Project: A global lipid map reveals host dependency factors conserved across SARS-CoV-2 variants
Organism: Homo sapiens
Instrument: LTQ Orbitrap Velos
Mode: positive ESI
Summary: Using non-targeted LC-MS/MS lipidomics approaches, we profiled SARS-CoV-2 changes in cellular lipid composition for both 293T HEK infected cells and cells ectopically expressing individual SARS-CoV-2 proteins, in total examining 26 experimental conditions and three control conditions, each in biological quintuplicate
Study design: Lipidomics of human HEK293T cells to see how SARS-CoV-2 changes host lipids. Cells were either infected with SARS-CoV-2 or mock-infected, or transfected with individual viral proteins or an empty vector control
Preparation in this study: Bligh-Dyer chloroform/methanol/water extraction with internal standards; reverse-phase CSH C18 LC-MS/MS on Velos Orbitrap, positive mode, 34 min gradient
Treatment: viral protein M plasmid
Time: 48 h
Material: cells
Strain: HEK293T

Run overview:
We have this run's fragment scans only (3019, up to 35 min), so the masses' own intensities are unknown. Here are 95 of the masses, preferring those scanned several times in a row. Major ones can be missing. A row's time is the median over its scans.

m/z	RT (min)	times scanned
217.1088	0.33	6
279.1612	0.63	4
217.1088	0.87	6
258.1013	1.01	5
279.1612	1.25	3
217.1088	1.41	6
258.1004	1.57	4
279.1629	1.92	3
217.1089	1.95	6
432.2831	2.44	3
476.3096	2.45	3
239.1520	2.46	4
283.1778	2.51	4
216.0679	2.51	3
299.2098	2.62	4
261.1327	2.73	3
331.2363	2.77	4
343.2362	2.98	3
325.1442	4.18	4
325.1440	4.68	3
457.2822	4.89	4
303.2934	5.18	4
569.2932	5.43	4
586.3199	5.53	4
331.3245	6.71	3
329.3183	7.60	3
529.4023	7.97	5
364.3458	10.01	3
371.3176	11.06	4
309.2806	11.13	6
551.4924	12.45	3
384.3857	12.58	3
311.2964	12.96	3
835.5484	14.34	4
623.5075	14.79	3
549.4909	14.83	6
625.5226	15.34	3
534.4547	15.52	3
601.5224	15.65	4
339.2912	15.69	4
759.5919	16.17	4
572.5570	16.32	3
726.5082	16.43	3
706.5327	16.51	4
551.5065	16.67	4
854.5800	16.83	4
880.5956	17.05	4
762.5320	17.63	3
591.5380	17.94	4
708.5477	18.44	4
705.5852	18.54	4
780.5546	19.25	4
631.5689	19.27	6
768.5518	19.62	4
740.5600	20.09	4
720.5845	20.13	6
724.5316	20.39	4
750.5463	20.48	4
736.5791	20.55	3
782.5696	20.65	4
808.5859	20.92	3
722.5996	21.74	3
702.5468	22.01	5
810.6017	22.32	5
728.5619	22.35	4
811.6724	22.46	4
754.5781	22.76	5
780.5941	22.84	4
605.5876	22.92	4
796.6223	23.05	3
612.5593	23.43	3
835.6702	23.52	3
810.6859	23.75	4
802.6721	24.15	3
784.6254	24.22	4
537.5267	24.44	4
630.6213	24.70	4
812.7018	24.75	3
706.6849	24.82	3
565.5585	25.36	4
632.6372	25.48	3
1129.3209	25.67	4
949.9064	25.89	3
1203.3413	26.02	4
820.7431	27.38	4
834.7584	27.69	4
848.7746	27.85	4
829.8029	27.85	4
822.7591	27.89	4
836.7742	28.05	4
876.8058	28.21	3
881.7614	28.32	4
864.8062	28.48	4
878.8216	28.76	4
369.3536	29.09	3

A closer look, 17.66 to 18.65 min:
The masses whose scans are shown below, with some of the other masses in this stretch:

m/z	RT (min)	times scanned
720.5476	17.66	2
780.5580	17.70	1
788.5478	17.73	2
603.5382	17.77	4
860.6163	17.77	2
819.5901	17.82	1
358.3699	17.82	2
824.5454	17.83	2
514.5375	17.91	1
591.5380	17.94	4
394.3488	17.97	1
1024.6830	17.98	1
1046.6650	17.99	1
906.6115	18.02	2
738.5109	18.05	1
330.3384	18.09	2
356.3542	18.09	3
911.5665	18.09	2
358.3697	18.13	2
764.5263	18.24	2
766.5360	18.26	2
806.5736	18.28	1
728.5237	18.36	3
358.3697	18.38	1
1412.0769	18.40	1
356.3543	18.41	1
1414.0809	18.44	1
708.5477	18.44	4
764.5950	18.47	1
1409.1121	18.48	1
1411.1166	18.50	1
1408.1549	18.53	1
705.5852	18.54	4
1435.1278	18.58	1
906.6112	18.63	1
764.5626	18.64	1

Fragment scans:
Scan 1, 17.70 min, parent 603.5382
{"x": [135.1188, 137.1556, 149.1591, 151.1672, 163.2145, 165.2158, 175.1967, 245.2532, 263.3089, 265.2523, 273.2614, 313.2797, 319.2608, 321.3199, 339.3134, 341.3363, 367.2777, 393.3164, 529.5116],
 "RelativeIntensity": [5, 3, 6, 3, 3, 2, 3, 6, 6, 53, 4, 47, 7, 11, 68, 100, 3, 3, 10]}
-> Ion formula probably C39H71O4+. A better scan would help confirm this. Much of the strong signal is not assigned to this ion.

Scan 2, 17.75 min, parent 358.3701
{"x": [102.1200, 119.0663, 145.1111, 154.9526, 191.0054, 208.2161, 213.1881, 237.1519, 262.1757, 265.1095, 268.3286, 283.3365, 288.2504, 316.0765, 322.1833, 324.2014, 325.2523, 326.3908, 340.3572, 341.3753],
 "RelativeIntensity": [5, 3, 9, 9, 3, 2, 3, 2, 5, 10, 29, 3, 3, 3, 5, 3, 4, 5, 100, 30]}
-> Ion formula probably C22H48NO2+.

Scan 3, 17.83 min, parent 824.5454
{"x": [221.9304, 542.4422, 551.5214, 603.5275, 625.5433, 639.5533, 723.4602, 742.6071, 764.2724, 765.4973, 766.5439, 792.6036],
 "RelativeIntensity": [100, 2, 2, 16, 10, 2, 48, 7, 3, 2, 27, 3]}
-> The ion is C43H80NNaO10P+. A better scan would help confirm this.

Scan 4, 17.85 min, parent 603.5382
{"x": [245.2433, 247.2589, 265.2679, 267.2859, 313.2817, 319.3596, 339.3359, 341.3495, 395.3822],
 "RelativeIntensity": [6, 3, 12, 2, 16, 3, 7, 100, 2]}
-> Ion formula probably C39H71O4+. A better scan would help confirm this. Much of the strong signal is not assigned to this ion.

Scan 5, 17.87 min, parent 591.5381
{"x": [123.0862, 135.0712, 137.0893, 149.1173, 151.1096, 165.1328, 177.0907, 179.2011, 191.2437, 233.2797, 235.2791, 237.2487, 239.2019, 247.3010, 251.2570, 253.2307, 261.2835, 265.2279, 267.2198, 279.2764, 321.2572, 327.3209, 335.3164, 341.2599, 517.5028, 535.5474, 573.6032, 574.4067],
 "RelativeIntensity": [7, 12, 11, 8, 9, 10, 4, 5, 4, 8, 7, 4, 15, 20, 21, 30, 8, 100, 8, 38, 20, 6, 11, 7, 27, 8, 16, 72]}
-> Ion formula probably C38H71O4+. A better scan would help confirm this. Much of the strong signal is not assigned to this ion.

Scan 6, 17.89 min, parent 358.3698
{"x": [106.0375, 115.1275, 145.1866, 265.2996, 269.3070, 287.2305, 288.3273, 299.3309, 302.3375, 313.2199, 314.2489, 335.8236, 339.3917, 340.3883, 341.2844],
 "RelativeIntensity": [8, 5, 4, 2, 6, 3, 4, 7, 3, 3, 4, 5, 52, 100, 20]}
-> The ion is C22H48NO2+. Much of the strong signal is not assigned to this ion.

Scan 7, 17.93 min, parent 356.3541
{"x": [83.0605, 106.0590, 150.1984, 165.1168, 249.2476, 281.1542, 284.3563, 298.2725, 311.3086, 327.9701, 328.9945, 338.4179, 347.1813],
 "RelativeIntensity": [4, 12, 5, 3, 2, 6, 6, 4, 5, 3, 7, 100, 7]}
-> Ion formula probably C22H46NO2+. Much of the strong signal is not assigned to this ion.

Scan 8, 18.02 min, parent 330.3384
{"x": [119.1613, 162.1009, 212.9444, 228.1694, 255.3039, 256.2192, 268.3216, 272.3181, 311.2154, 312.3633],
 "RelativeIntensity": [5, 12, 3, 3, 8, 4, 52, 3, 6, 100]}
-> Ion formula probably C20H44NO2+. Much of the strong signal is not assigned to this ion.

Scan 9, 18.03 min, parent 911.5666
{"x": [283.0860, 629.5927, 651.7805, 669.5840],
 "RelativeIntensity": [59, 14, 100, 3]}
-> Ion formula probably C47H85NaO13P+. A better scan would help confirm this. Much of the strong signal is not assigned to this ion.

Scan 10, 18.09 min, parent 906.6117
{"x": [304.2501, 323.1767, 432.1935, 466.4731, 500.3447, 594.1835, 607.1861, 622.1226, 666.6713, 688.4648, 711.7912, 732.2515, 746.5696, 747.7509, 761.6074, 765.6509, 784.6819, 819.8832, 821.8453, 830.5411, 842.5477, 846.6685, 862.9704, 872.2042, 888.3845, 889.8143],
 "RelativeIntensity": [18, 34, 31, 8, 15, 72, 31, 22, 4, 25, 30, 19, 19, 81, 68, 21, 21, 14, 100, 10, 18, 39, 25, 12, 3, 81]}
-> Ion formula probably C47H89NO13P+. A better scan would help confirm this. Much of the strong signal is not assigned to this ion.

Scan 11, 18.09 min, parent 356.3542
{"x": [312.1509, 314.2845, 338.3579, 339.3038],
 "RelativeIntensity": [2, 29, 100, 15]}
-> The ion is C22H46NO2+. Much of the strong signal is not assigned to this ion.

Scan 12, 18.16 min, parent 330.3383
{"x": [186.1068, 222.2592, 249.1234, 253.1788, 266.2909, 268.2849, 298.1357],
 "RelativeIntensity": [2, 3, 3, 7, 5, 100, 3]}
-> Ion formula probably C20H44NO2+. Much of the strong signal is not assigned to this ion.

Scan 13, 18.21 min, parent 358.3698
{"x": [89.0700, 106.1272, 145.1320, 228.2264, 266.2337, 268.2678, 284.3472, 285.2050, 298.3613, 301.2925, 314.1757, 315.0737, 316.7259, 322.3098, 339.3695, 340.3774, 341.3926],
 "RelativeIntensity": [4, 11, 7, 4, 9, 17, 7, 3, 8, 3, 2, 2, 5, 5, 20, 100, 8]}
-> Ion formula probably C22H48NO2+.

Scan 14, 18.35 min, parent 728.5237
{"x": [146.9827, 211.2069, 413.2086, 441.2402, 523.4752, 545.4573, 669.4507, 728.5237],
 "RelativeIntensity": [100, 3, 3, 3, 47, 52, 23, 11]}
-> Likely formula C38H76NO8P ([M+Na]+, ion C38H76NNaO8P+). Likely class: Glycerophospholipids.
Fragment ions:
  728.5237 precursor
  669.4507 C35H67NaO8P+ (C3H9N lost)
  545.4573 C33H62NaO4+
  523.4752 C33H63O4+
  146.9827 C2H5NaO4P+

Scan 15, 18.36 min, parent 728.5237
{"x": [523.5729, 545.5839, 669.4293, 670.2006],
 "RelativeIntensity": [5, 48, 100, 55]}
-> The ion is C38H76NNaO8P+. A better scan would help confirm this.

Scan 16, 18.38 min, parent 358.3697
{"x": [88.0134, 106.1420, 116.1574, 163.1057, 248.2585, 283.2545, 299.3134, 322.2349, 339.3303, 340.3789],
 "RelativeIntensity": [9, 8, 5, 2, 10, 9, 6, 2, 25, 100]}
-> Ion formula probably C22H48NO2+. Much of the strong signal is not assigned to this ion.

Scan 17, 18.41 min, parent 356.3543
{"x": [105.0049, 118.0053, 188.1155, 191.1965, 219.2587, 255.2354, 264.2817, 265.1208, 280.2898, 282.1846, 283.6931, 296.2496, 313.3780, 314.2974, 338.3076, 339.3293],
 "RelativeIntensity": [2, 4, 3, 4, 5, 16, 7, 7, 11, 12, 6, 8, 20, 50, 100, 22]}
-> The ion is C22H46NO2+. Much of the strong signal is not assigned to this ion.

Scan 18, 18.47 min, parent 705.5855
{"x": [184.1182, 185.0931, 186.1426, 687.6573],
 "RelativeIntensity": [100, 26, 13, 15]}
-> Ion formula probably C47H77O4+. A better scan would help confirm this. Much of the strong signal is not assigned to this ion.

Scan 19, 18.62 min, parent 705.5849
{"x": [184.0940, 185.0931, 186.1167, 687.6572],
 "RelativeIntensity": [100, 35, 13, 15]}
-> Ion formula probably C47H77O4+. A better scan would help confirm this. Much of the strong signal is not assigned to this ion.

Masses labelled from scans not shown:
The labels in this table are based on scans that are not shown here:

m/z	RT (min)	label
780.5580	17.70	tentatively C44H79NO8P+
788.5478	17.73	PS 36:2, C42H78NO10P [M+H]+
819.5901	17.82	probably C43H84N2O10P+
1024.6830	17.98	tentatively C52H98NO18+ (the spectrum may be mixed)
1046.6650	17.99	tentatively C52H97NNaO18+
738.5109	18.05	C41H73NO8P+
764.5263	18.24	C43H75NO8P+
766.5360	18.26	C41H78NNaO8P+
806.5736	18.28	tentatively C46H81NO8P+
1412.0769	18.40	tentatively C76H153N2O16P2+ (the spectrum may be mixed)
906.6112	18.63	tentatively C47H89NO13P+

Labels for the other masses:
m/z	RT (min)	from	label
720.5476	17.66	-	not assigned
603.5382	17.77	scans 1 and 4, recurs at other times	tentatively C39H71O4+ (the spectrum may be mixed) (perhaps background, or a peak's tail)
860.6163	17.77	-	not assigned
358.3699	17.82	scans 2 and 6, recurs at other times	tentatively C22H48NO2+ (perhaps background, or a peak's tail)
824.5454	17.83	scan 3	probably C43H80NNaO10P+
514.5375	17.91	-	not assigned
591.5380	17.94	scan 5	tentatively C38H71O4+ (the spectrum may be mixed)
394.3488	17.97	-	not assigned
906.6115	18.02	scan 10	tentatively C47H89NO13P+ (the spectrum may be mixed)
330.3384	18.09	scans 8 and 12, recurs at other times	tentatively C20H44NO2+ (the spectrum may be mixed) (perhaps background, or a peak's tail)
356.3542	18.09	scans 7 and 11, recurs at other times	tentatively C22H46NO2+ (the spectrum may be mixed) (perhaps background, or a peak's tail)
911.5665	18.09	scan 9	tentatively C47H85NaO13P+ (the spectrum may be mixed)
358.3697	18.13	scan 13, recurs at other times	tentatively C22H48NO2+ (perhaps background, or a peak's tail)
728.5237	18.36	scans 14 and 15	probably C38H76NO8P [M+Na]+
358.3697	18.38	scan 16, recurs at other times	tentatively C22H48NO2+ (the spectrum may be mixed) (perhaps background, or a peak's tail)
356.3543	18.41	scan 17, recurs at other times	probably C22H46NO2+ (the spectrum may be mixed) (perhaps background, or a peak's tail)
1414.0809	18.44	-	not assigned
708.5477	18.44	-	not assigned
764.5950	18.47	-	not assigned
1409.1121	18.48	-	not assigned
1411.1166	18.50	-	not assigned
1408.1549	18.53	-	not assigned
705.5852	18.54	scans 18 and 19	tentatively C47H77O4+ (the spectrum may be mixed)
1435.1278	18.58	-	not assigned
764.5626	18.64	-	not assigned